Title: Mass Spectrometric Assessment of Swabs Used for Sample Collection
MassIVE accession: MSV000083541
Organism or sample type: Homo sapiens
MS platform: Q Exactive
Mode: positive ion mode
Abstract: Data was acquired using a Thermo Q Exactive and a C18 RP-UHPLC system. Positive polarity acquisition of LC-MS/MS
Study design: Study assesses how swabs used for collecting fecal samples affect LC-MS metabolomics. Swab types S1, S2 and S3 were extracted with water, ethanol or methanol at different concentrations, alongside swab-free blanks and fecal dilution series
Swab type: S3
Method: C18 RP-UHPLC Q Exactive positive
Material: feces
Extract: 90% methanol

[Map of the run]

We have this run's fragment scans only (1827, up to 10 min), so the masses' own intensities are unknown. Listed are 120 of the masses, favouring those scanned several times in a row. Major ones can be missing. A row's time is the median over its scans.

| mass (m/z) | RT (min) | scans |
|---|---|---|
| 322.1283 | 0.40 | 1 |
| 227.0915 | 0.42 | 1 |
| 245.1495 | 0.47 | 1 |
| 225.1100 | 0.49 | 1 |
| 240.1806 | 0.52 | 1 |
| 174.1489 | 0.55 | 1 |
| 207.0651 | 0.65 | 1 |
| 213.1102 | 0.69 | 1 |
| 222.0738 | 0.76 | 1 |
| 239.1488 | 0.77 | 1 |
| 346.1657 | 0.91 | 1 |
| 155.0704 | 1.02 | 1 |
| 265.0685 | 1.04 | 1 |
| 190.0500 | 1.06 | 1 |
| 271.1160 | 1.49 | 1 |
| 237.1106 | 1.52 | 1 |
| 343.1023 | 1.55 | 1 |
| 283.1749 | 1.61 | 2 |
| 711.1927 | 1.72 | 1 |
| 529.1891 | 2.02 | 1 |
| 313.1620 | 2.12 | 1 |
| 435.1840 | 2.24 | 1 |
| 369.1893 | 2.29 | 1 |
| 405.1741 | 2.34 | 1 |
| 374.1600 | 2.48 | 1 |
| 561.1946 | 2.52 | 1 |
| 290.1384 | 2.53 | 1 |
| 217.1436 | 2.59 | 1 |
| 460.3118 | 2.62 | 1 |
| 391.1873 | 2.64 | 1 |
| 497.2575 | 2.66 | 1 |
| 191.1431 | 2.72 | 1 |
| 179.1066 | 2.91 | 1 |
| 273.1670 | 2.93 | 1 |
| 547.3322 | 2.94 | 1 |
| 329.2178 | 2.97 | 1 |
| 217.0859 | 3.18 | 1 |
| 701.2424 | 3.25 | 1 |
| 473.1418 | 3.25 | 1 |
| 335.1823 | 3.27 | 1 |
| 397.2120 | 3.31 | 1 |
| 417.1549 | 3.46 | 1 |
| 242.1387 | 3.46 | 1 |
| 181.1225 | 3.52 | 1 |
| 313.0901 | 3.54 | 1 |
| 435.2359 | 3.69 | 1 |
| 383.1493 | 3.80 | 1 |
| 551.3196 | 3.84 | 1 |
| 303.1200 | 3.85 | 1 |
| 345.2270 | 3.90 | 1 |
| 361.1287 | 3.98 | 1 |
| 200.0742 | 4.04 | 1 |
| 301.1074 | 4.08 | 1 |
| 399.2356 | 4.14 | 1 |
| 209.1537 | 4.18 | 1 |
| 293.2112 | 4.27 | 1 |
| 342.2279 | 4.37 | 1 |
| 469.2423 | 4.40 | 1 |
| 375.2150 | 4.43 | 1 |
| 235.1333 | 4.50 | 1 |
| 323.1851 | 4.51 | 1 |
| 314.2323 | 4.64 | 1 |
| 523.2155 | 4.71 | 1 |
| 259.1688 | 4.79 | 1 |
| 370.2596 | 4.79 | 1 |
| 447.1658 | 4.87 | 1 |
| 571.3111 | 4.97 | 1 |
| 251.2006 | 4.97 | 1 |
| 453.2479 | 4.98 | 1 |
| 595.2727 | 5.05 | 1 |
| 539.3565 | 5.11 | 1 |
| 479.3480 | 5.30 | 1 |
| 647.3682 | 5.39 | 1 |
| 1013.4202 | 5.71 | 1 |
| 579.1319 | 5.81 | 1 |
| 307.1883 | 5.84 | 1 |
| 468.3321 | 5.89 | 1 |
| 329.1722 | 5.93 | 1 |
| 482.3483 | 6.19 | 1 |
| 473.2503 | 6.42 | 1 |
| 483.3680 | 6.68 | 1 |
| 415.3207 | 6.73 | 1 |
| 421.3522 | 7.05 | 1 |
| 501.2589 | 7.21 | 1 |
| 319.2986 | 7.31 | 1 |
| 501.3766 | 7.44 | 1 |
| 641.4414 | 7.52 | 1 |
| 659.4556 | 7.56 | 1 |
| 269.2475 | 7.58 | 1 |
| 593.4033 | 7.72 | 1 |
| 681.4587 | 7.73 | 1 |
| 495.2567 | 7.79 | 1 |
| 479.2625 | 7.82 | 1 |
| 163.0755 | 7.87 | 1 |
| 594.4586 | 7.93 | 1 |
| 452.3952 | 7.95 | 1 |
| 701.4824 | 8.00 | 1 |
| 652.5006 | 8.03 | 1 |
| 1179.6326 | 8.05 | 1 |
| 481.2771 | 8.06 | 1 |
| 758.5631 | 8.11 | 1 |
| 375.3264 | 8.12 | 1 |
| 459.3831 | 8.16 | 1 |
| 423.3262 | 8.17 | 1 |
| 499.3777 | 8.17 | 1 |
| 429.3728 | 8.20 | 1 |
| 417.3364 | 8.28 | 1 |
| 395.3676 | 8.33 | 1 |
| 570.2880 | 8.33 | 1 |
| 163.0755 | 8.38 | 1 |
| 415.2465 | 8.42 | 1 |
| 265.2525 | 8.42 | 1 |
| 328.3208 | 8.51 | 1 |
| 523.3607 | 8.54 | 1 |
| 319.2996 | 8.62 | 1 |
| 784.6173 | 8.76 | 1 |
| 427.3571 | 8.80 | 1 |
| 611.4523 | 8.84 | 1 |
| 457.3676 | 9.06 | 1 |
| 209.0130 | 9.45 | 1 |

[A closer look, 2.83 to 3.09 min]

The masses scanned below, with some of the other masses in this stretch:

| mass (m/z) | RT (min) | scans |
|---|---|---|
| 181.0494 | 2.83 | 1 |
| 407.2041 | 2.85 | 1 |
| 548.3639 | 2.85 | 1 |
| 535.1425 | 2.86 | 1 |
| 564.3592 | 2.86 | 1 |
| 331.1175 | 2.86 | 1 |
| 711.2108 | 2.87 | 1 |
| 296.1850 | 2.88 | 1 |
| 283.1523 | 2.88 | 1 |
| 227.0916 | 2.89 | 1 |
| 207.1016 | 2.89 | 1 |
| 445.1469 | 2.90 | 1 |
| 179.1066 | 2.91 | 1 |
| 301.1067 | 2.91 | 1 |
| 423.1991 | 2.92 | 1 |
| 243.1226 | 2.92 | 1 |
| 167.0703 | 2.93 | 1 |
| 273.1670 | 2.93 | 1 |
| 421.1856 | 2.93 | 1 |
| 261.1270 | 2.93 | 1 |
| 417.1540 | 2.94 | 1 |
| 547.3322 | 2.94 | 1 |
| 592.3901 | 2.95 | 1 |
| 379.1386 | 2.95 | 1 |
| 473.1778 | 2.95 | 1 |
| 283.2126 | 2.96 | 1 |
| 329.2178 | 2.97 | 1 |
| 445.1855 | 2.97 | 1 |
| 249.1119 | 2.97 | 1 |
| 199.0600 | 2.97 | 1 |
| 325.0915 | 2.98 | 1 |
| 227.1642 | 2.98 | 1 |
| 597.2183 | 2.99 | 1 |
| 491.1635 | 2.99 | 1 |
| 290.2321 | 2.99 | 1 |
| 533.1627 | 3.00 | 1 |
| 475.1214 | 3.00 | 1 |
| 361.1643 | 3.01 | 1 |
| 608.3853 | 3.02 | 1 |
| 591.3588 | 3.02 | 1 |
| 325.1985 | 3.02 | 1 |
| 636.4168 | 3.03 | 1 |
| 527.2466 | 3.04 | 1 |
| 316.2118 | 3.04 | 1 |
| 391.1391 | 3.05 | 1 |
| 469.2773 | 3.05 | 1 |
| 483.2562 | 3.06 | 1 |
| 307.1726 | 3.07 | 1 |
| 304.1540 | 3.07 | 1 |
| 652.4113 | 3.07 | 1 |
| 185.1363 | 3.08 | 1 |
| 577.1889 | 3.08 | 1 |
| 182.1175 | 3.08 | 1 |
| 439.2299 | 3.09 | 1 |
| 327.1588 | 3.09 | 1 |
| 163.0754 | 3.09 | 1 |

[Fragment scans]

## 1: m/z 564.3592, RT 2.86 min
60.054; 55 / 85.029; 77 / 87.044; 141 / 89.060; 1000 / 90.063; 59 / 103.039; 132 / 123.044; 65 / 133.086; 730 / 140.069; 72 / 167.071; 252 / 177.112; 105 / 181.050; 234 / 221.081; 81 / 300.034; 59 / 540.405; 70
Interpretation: Tentatively dodecaethylene glycol, OCCOCCOCCOCCOCCOCCOCCOCCOCCOCCOCCOCCO (C24H50O13, [M+NH4]+). Estimated probability 0.59.
Possible structures for C24H50O13 [M+NH4]+ (probability): 59% dodecaethylene glycol, OCCOCCOCCOCCOCCOCCOCCOCCOCCOCCOCCOCCO; 41% other
Peaks: 85.029 C4H5O2+; 87.044 C4H7O2+; 89.060 C4H9O2+; 103.039 C4H7O3+; 123.044 C7H7O2+; 167.071 C9H11O3+; 177.112 C8H17O4+; 181.050 C9H9O4+; 221.081 C12H13O4+

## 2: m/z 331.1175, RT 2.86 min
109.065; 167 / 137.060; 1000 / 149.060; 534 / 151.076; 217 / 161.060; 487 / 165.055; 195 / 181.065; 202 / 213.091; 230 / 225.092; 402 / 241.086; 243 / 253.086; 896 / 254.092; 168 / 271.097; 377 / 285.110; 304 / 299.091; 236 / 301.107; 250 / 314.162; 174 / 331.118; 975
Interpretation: Tentatively Ficusal, COc1cc(C2Oc3c(OC)cc(C=O)cc3C2CO)ccc1O or a related isomer (C18H18O6, [M+H]+). Estimated probability 0.50.
Possible structures for C18H18O6 [M+H]+ (probability): 34% Ficusal, COc1cc(C2Oc3c(OC)cc(C=O)cc3C2CO)ccc1O; 10% COc1cc(O)cc(C2Oc3c(OC)cc(C=O)cc3C2CO)c1; 56% other
Peaks: 109.065 C7H9O+; 137.060 C8H9O2+; 149.060 C9H9O2+; 151.076 C9H11O2+; 161.060 C10H9O2+; 165.055 C9H9O3+; 181.065 C13H9O+; 213.091 C14H13O2+; 225.092 C15H13O2+; 241.086 C15H13O3+ (loss of C3H6O3); 253.086 C16H13O3+ (loss of C2H6O3); 271.097 C16H15O4+ (loss of C2H4O2); 299.091 C17H15O5+ (loss of CH4O); 301.107 C17H17O5+ (loss of CH2O); 331.118 C18H19O6+ precursor

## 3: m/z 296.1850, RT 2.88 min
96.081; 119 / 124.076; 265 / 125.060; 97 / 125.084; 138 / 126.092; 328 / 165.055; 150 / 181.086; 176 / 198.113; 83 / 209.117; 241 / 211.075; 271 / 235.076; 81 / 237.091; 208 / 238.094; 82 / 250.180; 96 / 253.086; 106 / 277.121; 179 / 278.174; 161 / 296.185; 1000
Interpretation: Best ion formula, uncertain: C16H26NO4+. Estimated probability 0.79.
Peaks: 96.081 C6H10N+; 124.076 C7H10NO+; 125.060 C7H9O2+; 126.092 C7H12NO+; 165.055 C9H9O3+; 181.086 C10H13O3+; 198.113 C10H16NO3+ (loss of C6H10O); 209.117 C12H17O3+ (loss of C4H9NO); 250.180 C15H24NO2+ (loss of CH2O2); 278.174 C16H24NO3+ (loss of H2O); 296.185 C16H26NO4+ precursor

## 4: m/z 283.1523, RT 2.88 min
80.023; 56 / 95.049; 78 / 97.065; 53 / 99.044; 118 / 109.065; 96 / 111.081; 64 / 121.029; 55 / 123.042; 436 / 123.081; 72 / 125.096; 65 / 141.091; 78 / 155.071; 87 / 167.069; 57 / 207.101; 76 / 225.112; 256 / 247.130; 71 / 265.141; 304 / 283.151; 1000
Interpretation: Losses from the precursor: H2O to 265.141, 2 H2O to 247.130. By mass alone: 141.091 C8H13O2+, 123.081 C8H11O+, 111.081 C7H11O+, 109.065 C7H9O+, 99.044 C5H7O2+, 95.049 C6H7O+. Candidate ion formulas, none certain: C13H24NaO5+, score 0.22. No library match.

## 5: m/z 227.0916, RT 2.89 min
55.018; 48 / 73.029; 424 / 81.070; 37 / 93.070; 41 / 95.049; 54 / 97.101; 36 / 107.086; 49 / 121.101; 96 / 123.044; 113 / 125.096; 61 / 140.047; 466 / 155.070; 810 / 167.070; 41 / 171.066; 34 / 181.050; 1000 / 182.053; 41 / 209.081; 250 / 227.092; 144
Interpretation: Tentatively COc1cc(C(=O)CCO)cc(OC)c1O or a related isomer (C11H14O5, [M+H]+). Estimated probability 0.50. Class: Organooxygen compounds.
Possible structures for C11H14O5 [M+H]+ (probability): 44% COc1cc(C(=O)CCO)cc(OC)c1O; 3% COc1cc(C(=O)CCO)cc(CO)c1O; 53% other
Peaks: 55.018 C3H3O+; 73.029 C3H5O2+; 93.070 C7H9+; 95.049 C6H7O+; 107.086 C8H11+; 123.044 C7H7O2+; 140.047 C7H8O3+•; 155.070 C8H11O3+ (loss of C3H4O2); 167.070 C9H11O3+ (loss of C2H4O2); 181.050 C9H9O4+ (loss of C2H6O); 209.081 C11H13O4+ (loss of H2O); 227.092 C11H15O5+ precursor

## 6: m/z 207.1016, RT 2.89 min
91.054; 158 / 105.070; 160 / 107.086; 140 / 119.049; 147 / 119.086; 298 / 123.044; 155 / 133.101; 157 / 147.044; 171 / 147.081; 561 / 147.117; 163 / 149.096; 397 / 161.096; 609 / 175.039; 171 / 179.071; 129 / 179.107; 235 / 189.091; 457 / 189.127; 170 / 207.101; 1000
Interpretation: The ion is C12H15O3+. Estimated probability 0.99.
Peaks: 91.054 C7H7+; 105.070 C8H9+; 107.086 C8H11+; 119.049 C8H7O+ (loss of C4H8O2); 119.086 C9H11+ (loss of C3H4O3); 123.044 C7H7O2+ (loss of C5H8O); 147.044 C9H7O2+ (loss of C3H8O); 147.081 C10H11O+ (loss of C2H4O2); 149.096 C10H13O+ (loss of C2H2O2); 161.096 C11H13O+ (loss of CH2O2); 179.071 C10H11O3+ (loss of C2H4); 179.107 C11H15O2+ (loss of CO); 189.091 C12H13O2+ (loss of H2O); 207.101 C12H15O3+ precursor

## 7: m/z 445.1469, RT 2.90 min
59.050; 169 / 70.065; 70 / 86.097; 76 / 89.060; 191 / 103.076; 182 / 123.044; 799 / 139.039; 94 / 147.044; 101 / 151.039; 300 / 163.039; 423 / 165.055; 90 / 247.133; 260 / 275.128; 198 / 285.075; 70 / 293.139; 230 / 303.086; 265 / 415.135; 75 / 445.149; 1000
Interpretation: Best ion formula, uncertain: C21H26NaO9+. This scan alone may not settle the call. Estimated probability 0.73.
Peaks: 59.050 C3H7O+; 89.060 C4H9O2+; 103.076 C5H11O2+; 123.044 C7H7O2+; 139.039 C7H7O3+; 147.044 C9H7O2+; 151.039 C8H7O3+; 163.039 C9H7O3+; 165.055 C9H9O3+; 247.133 C15H19O3+; 275.128 C16H19O4+; 285.075 C16H13O5+; 293.139 C16H21O5+; 303.086 C16H15O6+; 415.135 C20H24NaO8+ (loss of CH2O); 445.149 C21H26NaO9+ precursor

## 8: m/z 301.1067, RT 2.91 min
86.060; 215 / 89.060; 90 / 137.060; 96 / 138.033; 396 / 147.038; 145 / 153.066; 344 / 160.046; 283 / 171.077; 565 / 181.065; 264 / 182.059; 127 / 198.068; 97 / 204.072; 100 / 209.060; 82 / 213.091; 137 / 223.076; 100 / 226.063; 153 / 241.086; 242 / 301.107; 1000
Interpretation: Losses from the precursor: C2H4O2 to 241.086. By mass alone: 171.077 C7H11N2O3+, 153.066 C7H9N2O2+, 89.060 C4H9O2+, 86.060 C4H8NO+. Often a marker: 89.060 (polyethylene glycol unit); isomers are possible. No confident formula. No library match.

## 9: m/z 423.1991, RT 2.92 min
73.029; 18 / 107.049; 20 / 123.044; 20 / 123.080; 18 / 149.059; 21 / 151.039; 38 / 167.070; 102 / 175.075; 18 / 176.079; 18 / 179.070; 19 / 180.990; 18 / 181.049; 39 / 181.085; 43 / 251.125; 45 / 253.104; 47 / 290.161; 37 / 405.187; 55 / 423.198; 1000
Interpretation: By mass alone: 123.080 C8H11O+, 107.049 C7H7O+, 73.029 C3H5O2+. No confident formula. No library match.

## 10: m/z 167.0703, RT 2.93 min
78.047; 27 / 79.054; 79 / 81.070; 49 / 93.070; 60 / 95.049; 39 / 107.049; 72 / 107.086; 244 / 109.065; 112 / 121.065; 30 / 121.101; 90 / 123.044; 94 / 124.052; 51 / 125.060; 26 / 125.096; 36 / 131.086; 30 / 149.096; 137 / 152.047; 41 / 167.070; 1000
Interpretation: Ion C9H11O3+, likely [M+H]+ of C9H10O3; structure open. Estimated probability 0.83.
Peaks: 78.047 C6H6+•; 79.054 C6H7+ (loss of C3H4O3); 81.070 C6H9+ (loss of C3H2O3); 93.070 C7H9+ (loss of C2H2O3); 95.049 C6H7O+ (loss of C3H4O2); 107.049 C7H7O+ (loss of C2H4O2); 109.065 C7H9O+ (loss of C2H2O2); 121.065 C8H9O+ (loss of CH2O2); 123.044 C7H7O2+ (loss of C2H4O); 124.052 C7H8O2+•; 125.060 C7H9O2+ (loss of C2H2O); 152.047 C8H8O3+•; 167.070 C9H11O3+ precursor

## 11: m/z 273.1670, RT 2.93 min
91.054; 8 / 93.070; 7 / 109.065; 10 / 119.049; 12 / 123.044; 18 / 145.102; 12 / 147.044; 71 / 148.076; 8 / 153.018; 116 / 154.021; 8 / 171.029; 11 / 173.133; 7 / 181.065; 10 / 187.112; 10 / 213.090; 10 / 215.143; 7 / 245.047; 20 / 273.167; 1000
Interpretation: The ion is C12H26NaO5+. This ion alone may not settle the call.

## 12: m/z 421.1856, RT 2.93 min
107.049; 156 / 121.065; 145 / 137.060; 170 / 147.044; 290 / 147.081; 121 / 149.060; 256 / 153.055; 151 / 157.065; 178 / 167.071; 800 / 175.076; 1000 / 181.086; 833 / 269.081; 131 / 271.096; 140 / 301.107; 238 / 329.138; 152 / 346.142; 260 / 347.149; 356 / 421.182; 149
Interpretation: Ion C22H29O8+, likely [M+H]+ of C22H28O8; structure open. Estimated probability 0.84.
Peaks: 107.049 C7H7O+; 121.065 C8H9O+; 137.060 C8H9O2+; 147.044 C9H7O2+; 147.081 C10H11O+; 149.060 C9H9O2+; 153.055 C8H9O3+; 157.065 C11H9O+; 167.071 C9H11O3+; 175.076 C11H11O2+; 181.086 C10H13O3+; 271.096 C16H15O4+; 301.107 C17H17O5+; 329.138 C19H21O5+ (loss of C3H8O3); 346.142 C19H22O6+•; 347.149 C19H23O6+ (loss of C3H6O2); 421.182 C22H29O8+ precursor

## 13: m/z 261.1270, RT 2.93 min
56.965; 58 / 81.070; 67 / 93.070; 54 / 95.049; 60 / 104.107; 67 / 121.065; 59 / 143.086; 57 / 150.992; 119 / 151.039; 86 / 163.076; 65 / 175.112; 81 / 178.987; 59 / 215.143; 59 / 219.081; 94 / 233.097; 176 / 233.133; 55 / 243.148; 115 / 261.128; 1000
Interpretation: The ion is C19H17O+. This scan alone may not settle the call.

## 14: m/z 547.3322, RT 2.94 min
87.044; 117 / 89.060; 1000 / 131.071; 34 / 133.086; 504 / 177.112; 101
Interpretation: Likely dodecaethylene glycol, OCCOCCOCCOCCOCCOCCOCCOCCOCCOCCOCCOCCO or a close isomer (C24H50O13, [M+H]+). Estimated probability 0.82.
Possible structures for C24H50O13 [M+H]+ (probability): 42% dodecaethylene glycol, OCCOCCOCCOCCOCCOCCOCCOCCOCCOCCOCCOCCO; 58% other
Peaks: 87.044 C4H7O2+; 89.060 C4H9O2+; 177.112 C8H17O4+

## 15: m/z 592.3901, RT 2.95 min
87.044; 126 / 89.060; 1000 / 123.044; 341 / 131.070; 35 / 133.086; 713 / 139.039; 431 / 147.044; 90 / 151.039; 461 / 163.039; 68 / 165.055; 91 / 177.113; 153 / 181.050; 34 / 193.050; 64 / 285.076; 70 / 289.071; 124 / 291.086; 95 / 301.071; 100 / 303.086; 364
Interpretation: Ion C26H58NO13+, likely [M+NH4]+ of C26H54O13; structure open. Estimated probability 0.83.
Peaks: 87.044 C4H7O2+; 89.060 C4H9O2+; 123.044 C7H7O2+; 139.039 C7H7O3+; 147.044 C9H7O2+; 151.039 C8H7O3+; 163.039 C9H7O3+; 165.055 C9H9O3+; 177.113 C8H17O4+; 193.050 C10H9O4+

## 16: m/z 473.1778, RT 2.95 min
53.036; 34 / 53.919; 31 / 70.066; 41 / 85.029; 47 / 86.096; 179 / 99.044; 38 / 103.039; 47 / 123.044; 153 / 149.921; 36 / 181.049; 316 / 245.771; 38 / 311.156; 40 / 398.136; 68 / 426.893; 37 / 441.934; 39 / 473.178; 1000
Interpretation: By mass alone: 123.044 C7H7O2+, 103.039 C4H7O3+, 99.044 C5H7O2+, 86.096 C5H12N+, 85.029 C4H5O2+, 70.066 C4H8N+. Often a marker: 86.096 (leucine or isoleucine immonium); isomers are possible. No confident formula. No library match.

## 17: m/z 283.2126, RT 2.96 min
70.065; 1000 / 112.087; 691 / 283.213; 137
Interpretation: Candidate ion formulas, none certain: C14H27N4O2+, score 0.60. If C14H27N4O2+: fragments: 112.087 C5H10N3+, 70.065 C4H8N+. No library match.

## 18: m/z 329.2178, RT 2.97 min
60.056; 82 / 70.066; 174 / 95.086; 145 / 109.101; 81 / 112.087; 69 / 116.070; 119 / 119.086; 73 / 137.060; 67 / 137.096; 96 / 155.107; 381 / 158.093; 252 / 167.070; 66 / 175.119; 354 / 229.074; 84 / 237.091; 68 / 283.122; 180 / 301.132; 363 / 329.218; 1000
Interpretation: Ion C15H29N4O4+, likely [M+H]+ of C15H28N4O4; structure open. Estimated probability 0.96.
Peaks: 70.066 C4H8N+; 95.086 C7H11+; 109.101 C8H13+; 112.087 C5H10N3+; 116.070 C5H10NO2+; 119.086 C9H11+; 137.060 C8H9O2+; 137.096 C9H13O+; 155.107 C9H15O2+; 158.093 C6H12N3O2+; 167.070 C9H11O3+; 175.119 C6H15N4O2+; 329.218 C15H29N4O4+ precursor

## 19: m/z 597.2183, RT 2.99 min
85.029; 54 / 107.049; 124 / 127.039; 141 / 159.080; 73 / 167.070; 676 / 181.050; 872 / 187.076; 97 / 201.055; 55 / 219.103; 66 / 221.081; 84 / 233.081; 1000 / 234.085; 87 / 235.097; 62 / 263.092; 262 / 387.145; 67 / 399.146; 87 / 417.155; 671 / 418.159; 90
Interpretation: Tentatively COc1cc(C(=O)C2COC(c3cc(OC)c(OC4OC(CO)C(O)C(O)C4O)c(OC)c3)C2CO)cc(OC)c1O or a related isomer (C28H36O14, [M+H]+). Estimated probability 0.51.
Peaks: 85.029 C4H5O2+; 107.049 C7H7O+; 127.039 C6H7O3+; 159.080 C11H11O+; 167.070 C9H11O3+; 181.050 C9H9O4+; 187.076 C12H11O2+; 201.055 C12H9O3+; 219.103 C13H15O3+; 221.081 C12H13O4+; 233.081 C13H13O4+; 235.097 C13H15O4+; 263.092 C14H15O5+; 387.145 C21H23O7+; 399.146 C22H23O7+; 417.155 C22H25O8+

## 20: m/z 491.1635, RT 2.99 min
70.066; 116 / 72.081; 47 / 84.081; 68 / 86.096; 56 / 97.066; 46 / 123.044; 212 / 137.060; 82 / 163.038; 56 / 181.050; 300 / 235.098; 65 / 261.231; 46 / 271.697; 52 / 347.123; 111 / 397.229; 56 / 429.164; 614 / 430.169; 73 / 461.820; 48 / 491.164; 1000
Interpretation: Best ion formula, uncertain: C21H28N2NaO10+. This ion alone may not settle the call. Estimated probability 0.76.
Peaks: 70.066 C4H8N+; 72.081 C4H10N+; 84.081 C5H10N+; 86.096 C5H12N+; 97.066 C6H9O+; 123.044 C7H7O2+; 137.060 C8H9O2+; 181.050 C9H9O4+; 235.098 C16H13NO+•; 429.164 C20H26N2NaO7+ (loss of CH2O3); 491.164 C21H28N2NaO10+ precursor

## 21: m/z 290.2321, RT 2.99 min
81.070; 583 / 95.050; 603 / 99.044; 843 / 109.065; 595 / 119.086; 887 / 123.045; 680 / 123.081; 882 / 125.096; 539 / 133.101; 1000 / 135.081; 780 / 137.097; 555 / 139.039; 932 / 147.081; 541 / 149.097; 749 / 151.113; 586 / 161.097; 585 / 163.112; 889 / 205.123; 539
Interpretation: Ion C15H32NO4+, likely [M+NH4]+ of C15H28O4; structure open. This scan alone may not settle the call. Estimated probability 0.72.
Peaks: 81.070 C6H9+; 95.050 C6H7O+; 99.044 C5H7O2+; 109.065 C7H9O+; 119.086 C9H11+; 123.045 C7H7O2+; 123.081 C8H11O+; 135.081 C9H11O+; 137.097 C9H13O+; 147.081 C10H11O+; 149.097 C10H13O+; 151.113 C10H15O+

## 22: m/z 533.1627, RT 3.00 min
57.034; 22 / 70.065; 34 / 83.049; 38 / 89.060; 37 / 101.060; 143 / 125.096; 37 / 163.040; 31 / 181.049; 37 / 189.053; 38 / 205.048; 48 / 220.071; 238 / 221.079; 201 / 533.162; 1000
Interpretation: By mass alone: 101.060 C5H9O2+, 89.060 C4H9O2+, 83.049 C5H7O+, 70.065 C4H8N+, 57.034 C3H5O+. Often a marker: 89.060 (polyethylene glycol unit); isomers are possible. No confident formula. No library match.

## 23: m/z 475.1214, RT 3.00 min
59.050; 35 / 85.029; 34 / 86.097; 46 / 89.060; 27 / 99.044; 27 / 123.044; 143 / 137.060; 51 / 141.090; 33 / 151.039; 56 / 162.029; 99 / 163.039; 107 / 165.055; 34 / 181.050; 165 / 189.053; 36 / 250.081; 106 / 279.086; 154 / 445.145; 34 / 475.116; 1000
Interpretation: By mass alone: 123.044 C7H7O2+, 89.060 C4H9O2+, 86.097 C5H12N+, 85.029 C4H5O2+, 59.050 C3H7O+. Often a marker: 89.060 (polyethylene glycol unit), 86.097 (leucine or isoleucine immonium); isomers are possible. No confident formula. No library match.

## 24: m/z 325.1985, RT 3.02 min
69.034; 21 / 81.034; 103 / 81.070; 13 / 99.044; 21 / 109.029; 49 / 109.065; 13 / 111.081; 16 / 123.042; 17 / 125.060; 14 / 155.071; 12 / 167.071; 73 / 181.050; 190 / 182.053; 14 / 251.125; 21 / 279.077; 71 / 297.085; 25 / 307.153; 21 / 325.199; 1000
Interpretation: By mass alone: 125.060 C7H9O2+, 111.081 C7H11O+, 109.065 C7H9O+, 109.029 C6H5O2+, 99.044 C5H7O2+, 81.070 C6H9+, 81.034 C5H5O+, 69.034 C4H5O+. No confident formula. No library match.

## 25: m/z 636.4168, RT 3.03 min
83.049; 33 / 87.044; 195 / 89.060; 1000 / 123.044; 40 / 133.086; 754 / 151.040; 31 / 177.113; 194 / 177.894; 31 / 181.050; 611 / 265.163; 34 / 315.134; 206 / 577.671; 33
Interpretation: Best ion formula, uncertain: C28H62NO14+. Estimated probability 0.54.
Possible structures for C28H58O14 [M+NH4]+ (probability): 14% OCCOCCOCCOCCOCCOCCOCCCCOCCOCCOCCOCCOCCOCCO (in silico); 86% other
Peaks: 87.044 C4H7O2+; 89.060 C4H9O2+; 177.113 C8H17O4+; 181.050 C9H9O4+

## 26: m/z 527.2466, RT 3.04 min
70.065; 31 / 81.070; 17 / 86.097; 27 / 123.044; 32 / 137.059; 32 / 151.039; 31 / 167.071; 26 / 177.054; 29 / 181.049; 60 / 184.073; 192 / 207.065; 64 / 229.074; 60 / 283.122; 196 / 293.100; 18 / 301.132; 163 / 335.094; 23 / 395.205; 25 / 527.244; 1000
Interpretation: Losses from the precursor: C5H8O4 to 395.205. By mass alone: 123.044 C7H7O2+, 86.097 C5H12N+, 81.070 C6H9+, 70.065 C4H8N+. Often a marker: 70.065 (proline immonium); isomers are possible. No confident formula. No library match.

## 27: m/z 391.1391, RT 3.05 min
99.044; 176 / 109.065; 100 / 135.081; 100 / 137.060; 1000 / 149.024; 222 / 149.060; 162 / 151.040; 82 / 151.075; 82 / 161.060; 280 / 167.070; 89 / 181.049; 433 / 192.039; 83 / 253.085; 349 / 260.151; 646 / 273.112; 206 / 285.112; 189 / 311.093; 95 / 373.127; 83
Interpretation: Ion C20H23O8+, likely [M+H]+ of C20H22O8; structure open. Estimated probability 0.72.
Peaks: 99.044 C5H7O2+; 109.065 C7H9O+; 135.081 C9H11O+; 137.060 C8H9O2+; 149.024 C8H5O3+; 149.060 C9H9O2+; 151.040 C8H7O3+; 151.075 C9H11O2+; 161.060 C10H9O2+; 167.070 C9H11O3+; 181.049 C9H9O4+; 253.085 C16H13O3+; 273.112 C16H17O4+; 285.112 C17H17O4+

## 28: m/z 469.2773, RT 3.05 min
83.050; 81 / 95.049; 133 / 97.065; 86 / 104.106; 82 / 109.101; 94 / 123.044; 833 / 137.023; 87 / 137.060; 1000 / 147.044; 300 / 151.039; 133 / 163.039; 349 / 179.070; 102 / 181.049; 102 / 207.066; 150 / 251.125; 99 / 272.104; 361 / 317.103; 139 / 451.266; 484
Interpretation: Losses from the precursor: H2O to 451.266. Candidate ion formulas, none certain: C23H42NaO8+, score 0.64. If right, neutral C23H42O8, [M+Na]+. If C23H42NaO8+: fragment formulas: 451.266 C23H40NaO7+, 251.125 C12H20NaO4+, 207.066 C11H11O4+, 181.049 C9H9O4+, 179.070 C10H11O3+, 163.039 C9H7O3+, 151.039 C8H7O3+, 147.044 C9H7O2+, 137.060 C8H9O2+, 137.023 C7H5O3+, 123.044 C7H7O2+, 109.101 C8H13+, 97.065 C6H9O+, 95.049 C6H7O+, 83.050 C5H7O+. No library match.

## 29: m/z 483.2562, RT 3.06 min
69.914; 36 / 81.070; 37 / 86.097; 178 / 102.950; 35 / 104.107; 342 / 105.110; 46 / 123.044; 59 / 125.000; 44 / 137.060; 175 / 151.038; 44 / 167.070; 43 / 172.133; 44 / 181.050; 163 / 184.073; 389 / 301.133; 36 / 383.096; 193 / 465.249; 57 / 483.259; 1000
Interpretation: By mass alone: 123.044 C7H7O2+, 104.107 C5H14NO+, 86.097 C5H12N+, 81.070 C6H9+. Often a marker: 104.107 (choline); isomers are possible. No confident formula. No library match.

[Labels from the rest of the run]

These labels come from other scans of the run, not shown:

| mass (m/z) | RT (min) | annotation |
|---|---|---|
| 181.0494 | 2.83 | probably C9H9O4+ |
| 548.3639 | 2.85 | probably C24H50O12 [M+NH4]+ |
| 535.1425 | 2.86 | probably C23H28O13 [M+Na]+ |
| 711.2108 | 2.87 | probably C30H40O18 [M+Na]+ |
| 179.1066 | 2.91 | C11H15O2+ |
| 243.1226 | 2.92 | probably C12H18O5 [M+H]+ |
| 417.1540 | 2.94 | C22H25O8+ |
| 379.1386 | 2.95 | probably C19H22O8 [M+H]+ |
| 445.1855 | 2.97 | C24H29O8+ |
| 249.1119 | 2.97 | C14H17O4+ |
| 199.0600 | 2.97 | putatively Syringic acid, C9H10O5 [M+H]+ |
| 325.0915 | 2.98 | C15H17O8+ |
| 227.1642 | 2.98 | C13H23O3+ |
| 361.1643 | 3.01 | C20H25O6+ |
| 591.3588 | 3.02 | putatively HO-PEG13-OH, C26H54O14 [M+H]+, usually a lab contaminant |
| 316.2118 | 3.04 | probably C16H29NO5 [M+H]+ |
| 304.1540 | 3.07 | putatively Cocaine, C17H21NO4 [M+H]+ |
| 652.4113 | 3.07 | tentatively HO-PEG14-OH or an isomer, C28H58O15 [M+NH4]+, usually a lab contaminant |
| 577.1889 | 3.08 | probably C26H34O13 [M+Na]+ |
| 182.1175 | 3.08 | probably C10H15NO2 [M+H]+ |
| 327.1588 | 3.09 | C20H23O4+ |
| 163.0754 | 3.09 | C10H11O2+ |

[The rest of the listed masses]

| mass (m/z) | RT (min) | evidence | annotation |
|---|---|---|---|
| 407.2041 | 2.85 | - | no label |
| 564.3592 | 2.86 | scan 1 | tentatively dodecaethylene glycol, C24H50O13 [M+NH4]+, usually a lab contaminant |
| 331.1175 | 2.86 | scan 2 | tentatively Ficusal or an isomer, C18H18O6 [M+H]+ |
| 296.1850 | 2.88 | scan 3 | tentatively C16H26NO4+ |
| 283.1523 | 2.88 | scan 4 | no label |
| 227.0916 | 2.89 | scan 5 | tentatively COc1cc(C(=O)CCO)cc(OC)c1O or an isomer, C11H14O5 [M+H]+ |
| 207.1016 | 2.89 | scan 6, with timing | probably [M+H-2H2O]+ of the molecule that gives 243.1226 (C12H18O5) |
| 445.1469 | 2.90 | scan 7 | tentatively C21H26NaO9+ |
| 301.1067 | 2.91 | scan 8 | no label |
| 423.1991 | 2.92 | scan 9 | no label |
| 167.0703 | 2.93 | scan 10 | probably C9H10O3 [M+H]+ |
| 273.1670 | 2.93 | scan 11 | probably C12H26NaO5+ |
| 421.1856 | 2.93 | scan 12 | probably C22H28O8 [M+H]+ |
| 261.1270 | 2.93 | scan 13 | probably C19H17O+ |
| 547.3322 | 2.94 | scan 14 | likely dodecaethylene glycol or an isomer, C24H50O13 [M+H]+, usually a lab contaminant |
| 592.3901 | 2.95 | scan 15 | probably C26H54O13 [M+NH4]+ |
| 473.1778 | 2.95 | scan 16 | no label |
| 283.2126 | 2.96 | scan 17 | no label |
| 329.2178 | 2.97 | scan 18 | probably C15H28N4O4 [M+H]+ |
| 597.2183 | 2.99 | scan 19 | tentatively COc1cc(C(=O)C2COC(c3cc(OC)c(OC4OC(CO)C(O)C(O)C4O)c(OC)c3)C2CO)cc(OC)c1O or an isomer, C28H36O14 [M+H]+ |
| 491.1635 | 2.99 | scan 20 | tentatively C21H28N2NaO10+ |
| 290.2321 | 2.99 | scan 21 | probably C15H28O4 [M+NH4]+ |
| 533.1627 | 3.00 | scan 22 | no label |
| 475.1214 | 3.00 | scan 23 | no label |
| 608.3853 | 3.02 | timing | probably [M+NH4]+ of the molecule that gives 591.3588 (putatively HO-PEG13-OH), usually a lab contaminant |
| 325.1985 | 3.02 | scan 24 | no label |
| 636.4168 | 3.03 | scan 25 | tentatively C28H62NO14+ |
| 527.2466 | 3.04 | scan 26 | no label |
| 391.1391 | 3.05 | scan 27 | probably C20H22O8 [M+H]+ |
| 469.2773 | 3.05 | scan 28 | no label |
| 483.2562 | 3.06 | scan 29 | no label |
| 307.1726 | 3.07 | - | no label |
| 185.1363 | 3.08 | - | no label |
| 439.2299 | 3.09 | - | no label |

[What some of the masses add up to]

- At 2.92 min, 2 masses probably come from one molecule, C12H18O5: 243.1226 [M+H]+ and 207.1016 [M+H-2H2O]+.
- At 3.02 min, 2 masses probably come from one molecule, putatively HO-PEG13-OH (C26H54O14), usually a lab contaminant: 591.3588 [M+H]+ and 608.3853 [M+NH4]+.